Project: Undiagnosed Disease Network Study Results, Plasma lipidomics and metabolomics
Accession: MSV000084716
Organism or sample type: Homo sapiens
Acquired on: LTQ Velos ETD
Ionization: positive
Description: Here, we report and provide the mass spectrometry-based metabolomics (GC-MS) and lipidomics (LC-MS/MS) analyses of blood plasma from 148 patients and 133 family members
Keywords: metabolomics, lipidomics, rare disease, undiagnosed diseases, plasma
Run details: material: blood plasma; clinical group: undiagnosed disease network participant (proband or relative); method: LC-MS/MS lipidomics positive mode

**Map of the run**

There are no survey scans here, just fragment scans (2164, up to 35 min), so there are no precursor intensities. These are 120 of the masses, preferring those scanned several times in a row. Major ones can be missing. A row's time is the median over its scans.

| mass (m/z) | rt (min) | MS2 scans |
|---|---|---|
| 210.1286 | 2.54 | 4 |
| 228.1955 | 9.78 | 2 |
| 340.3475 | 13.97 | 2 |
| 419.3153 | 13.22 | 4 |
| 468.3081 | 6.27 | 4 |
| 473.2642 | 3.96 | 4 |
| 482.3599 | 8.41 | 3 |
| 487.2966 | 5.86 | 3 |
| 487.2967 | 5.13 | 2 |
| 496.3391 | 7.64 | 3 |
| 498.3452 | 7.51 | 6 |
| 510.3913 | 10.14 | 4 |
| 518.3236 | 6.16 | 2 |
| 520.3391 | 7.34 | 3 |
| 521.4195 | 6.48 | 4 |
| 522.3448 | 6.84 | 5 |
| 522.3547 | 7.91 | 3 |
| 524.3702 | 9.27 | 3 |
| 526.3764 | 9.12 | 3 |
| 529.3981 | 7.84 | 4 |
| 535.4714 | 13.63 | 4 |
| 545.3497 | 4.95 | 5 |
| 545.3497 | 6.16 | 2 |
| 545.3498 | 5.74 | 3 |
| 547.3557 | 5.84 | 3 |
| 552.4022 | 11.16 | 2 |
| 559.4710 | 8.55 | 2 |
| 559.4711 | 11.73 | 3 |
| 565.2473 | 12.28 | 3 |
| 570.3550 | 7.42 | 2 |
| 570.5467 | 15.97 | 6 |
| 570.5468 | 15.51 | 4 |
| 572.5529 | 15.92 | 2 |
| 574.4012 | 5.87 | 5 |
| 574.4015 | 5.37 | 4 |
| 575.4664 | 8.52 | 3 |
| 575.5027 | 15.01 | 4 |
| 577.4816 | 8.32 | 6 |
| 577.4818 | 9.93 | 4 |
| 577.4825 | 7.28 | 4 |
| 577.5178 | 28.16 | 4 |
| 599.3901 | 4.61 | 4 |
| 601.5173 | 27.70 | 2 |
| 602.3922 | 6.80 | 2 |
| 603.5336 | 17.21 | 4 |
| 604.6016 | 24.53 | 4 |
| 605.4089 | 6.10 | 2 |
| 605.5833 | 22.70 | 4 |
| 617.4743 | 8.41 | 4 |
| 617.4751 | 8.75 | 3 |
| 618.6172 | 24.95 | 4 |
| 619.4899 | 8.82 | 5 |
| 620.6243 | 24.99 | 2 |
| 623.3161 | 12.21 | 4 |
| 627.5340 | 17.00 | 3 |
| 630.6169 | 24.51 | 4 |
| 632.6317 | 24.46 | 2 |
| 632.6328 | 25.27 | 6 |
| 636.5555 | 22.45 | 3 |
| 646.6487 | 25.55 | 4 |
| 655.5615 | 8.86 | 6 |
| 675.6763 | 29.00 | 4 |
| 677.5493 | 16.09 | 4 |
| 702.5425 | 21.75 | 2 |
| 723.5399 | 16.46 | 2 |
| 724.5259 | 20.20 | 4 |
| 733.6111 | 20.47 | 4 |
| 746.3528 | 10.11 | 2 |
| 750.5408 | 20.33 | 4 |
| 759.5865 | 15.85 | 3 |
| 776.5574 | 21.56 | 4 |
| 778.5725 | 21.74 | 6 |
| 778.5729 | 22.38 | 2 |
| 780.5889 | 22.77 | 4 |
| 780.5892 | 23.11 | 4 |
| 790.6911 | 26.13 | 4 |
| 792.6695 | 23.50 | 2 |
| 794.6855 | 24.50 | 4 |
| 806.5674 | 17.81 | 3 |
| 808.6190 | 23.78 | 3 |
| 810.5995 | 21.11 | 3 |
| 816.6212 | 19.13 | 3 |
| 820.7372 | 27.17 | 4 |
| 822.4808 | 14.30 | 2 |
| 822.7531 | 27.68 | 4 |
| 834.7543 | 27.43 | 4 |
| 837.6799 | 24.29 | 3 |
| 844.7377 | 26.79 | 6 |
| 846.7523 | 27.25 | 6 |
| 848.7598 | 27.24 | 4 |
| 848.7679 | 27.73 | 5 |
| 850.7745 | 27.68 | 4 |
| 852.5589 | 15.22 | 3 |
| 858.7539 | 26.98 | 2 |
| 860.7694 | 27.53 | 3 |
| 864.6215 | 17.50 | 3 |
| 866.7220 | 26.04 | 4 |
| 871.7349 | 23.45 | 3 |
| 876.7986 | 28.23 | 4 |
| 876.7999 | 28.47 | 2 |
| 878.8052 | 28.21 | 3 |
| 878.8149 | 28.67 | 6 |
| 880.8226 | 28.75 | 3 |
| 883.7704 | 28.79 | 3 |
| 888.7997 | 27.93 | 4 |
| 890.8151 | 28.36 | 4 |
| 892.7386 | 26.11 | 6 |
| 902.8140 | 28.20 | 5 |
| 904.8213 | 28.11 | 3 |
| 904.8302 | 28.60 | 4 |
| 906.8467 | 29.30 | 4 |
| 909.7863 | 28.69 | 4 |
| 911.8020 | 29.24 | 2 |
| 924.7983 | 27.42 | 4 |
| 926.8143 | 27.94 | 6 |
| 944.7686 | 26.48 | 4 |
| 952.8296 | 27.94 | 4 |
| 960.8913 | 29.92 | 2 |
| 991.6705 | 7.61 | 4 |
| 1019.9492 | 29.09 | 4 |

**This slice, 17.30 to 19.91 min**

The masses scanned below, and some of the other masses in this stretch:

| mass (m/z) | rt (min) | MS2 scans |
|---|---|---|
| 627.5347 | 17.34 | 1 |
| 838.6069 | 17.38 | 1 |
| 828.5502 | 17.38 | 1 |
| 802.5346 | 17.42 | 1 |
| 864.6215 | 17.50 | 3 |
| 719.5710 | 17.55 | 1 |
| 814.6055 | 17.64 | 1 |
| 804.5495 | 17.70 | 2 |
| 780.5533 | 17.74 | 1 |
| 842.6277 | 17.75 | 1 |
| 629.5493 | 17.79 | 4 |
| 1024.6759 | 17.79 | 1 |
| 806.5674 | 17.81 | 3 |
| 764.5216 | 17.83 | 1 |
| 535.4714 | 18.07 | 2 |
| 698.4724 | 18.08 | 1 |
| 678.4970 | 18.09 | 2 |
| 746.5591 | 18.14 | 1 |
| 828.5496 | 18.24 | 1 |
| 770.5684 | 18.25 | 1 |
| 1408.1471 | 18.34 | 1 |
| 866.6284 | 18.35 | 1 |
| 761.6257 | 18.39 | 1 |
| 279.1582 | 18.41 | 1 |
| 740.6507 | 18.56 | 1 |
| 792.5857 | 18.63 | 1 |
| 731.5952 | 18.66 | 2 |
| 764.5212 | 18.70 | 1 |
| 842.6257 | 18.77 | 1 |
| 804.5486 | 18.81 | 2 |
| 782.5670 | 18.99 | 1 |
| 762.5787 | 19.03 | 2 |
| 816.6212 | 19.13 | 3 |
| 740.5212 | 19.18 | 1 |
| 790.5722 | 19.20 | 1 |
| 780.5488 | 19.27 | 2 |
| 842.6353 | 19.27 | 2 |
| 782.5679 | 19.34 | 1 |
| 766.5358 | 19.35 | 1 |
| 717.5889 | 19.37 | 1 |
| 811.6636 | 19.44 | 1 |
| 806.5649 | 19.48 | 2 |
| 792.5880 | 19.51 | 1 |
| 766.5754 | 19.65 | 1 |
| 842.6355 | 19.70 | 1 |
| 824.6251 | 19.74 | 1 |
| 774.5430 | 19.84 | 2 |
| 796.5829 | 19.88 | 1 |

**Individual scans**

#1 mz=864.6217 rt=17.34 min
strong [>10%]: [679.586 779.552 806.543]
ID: Ion formula probably C46H90NO11S+. This scan alone may not settle the call. Confidence 0.74.
Peak assignments: 679.586: C42H79O6+ (C4H11NO5S lost) | 779.552: C45H79O8S+ | 806.543: C42H80NO11S+ (C4H10 lost)

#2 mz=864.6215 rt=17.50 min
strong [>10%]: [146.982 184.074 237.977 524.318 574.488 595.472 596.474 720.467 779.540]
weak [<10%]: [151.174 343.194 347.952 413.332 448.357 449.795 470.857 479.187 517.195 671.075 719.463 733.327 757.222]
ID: Ion formula probably C46H90NO11S+. This scan alone may not settle the call.

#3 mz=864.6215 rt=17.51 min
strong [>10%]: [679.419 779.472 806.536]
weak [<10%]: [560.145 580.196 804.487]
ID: Ion formula probably C46H90NO11S+. This scan alone may not settle the call. Some main peaks are unassigned, so the spectrum may be mixed.

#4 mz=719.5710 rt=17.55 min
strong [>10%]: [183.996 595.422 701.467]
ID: Ion formula probably C39H80N2O7P+. This scan alone may not settle the call.

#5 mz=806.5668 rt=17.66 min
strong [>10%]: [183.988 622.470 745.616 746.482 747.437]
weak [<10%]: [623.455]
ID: Ion formula probably C46H81NO8P+. This scan alone may not settle the call.

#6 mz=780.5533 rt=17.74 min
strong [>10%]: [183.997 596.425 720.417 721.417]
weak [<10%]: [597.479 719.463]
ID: Ion formula probably C44H79NO8P+. This scan alone may not settle the call. Some main peaks are unassigned, so the spectrum may be mixed.

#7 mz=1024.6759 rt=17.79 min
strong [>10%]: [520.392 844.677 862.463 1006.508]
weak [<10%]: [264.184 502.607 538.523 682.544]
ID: Ion formula probably C52H98NO18+. Some main peaks are unassigned, so the spectrum may be mixed.

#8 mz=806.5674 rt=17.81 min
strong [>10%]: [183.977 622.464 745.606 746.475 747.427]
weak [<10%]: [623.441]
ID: Ion formula probably C46H81NO8P+. This scan alone may not settle the call. Some main peaks are unassigned, so the spectrum may be mixed.

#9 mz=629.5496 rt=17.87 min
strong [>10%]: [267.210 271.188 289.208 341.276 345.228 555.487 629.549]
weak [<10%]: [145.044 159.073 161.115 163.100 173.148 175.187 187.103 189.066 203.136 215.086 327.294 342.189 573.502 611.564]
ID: Ion formula probably C41H73O4+. This scan alone may not settle the call. Some main peaks are unassigned, so the spectrum may be mixed.

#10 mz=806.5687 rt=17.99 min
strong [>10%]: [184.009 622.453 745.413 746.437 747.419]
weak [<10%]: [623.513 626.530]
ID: Ion formula probably C46H81NO8P+. Some main peaks are unassigned, so the spectrum may be mixed.

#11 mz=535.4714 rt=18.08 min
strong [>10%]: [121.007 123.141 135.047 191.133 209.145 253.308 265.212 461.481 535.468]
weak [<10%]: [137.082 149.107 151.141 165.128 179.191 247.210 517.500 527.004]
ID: Composition C34H63O4+; not identified further. This scan alone may not settle the call. Some main peaks are unassigned, so the spectrum may be mixed.

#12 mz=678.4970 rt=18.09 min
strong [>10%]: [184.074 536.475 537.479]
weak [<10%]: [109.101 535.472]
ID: Ion formula probably C36H71NO8P+. The selected precursor is its M+2 isotope peak. Confidence 0.56.

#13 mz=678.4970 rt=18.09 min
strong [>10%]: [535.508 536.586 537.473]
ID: Ion formula probably C36H71NO8P+. The selected precursor is its M+2 isotope peak.

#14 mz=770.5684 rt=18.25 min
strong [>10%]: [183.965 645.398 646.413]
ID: Ion formula probably C43H81NO8P+.
Peak assignments: 183.965: C2H3NO7P+

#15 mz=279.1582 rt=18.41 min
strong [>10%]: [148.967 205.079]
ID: Composition C16H23O4+; not identified further. This scan alone may not settle the call. Some main peaks are unassigned, so the spectrum may be mixed.

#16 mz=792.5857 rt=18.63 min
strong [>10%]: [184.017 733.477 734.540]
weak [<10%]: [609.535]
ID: Ion formula probably C46H83NO7P+. This scan alone may not settle the call.

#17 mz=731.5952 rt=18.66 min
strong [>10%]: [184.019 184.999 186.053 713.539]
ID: Ion formula probably C41H82N2O6P+. The selected precursor is its M+2 isotope peak.

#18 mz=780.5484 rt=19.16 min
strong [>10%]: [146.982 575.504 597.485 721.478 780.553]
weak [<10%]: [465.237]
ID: Likely formula C42H80NO8P ([M+Na]+, ion C42H80NNaO8P+). Confidence 0.83.
Peak assignments: 146.982: C2H5NaO4P+ | 465.237: C23H39NaO6P+ | 575.504: C37H67O4+ | 721.478: C39H71NaO8P+ (C3H9N lost) | 780.553: precursor

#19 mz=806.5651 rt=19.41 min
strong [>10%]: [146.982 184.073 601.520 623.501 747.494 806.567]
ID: Probably PC 36:3, C44H82NO8P, as [M+Na]+. Confidence 0.84.
Peak assignments: 146.982: C2H5NaO4P+ | 601.520: C39H69O4+ | 747.494: C41H73NaO8P+ (C3H9N lost) | 806.567: precursor

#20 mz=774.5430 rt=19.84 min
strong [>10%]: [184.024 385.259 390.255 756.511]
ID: Composition C45H77NO7P+; not identified further. This scan alone may not settle the call. Confidence 0.91.
Peak assignments: 756.511: C45H73O7P+•

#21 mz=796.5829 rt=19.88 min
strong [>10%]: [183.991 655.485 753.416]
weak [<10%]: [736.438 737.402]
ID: Ion formula probably C45H83NO8P+. This scan alone may not settle the call.

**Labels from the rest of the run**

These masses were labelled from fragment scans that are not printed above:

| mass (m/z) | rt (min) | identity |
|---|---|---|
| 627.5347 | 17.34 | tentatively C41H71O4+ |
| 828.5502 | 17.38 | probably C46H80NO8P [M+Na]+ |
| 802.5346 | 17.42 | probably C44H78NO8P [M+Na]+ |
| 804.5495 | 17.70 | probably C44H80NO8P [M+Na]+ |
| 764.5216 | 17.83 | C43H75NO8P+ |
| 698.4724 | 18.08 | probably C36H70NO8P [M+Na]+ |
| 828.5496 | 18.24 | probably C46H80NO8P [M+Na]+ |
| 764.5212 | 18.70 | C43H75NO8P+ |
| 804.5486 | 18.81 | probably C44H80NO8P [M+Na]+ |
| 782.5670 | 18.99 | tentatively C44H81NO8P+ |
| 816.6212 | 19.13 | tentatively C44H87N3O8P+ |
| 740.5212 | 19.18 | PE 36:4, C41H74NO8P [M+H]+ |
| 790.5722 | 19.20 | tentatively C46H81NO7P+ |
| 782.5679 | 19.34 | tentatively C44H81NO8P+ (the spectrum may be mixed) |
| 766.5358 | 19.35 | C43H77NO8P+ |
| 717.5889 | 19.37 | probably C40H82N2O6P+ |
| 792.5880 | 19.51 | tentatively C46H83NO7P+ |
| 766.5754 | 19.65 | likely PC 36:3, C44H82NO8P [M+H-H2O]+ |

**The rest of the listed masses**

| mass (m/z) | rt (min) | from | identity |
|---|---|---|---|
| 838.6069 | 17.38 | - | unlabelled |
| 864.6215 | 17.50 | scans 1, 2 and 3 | tentatively C46H90NO11S+ |
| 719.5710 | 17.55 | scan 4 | tentatively C39H80N2O7P+ |
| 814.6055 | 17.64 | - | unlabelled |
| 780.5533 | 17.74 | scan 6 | tentatively C44H79NO8P+ (the spectrum may be mixed) |
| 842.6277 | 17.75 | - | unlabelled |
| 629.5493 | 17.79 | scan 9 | tentatively C41H73O4+ (the spectrum may be mixed) |
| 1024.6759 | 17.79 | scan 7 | tentatively C52H98NO18+ (the spectrum may be mixed) |
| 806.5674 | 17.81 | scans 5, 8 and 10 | tentatively C46H81NO8P+ |
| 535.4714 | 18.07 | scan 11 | probably C34H63O4+ (the spectrum may be mixed) |
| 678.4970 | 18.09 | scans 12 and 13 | perhaps an isotope peak of C36H71NO8P+ |
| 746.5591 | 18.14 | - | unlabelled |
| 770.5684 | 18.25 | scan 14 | tentatively C43H81NO8P+ |
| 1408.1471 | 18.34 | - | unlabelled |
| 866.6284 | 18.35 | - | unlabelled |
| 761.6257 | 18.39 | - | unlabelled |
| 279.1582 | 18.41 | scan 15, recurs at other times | probably C16H23O4+ (the spectrum may be mixed) (perhaps background, or a peak's tail) |
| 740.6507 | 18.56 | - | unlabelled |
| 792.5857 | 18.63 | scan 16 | tentatively C46H83NO7P+ |
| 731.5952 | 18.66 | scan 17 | perhaps an isotope peak of C41H82N2O6P+ |
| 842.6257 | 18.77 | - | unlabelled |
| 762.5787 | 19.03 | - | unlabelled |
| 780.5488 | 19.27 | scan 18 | probably C42H80NO8P [M+Na]+ |
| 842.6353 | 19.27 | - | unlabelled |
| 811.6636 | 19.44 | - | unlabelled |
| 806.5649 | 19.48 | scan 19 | likely PC 36:3, C44H82NO8P [M+Na]+ |
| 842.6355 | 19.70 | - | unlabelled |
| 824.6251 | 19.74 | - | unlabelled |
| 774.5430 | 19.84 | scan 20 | probably C45H77NO7P+ |
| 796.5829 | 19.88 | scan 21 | tentatively C45H83NO8P+ |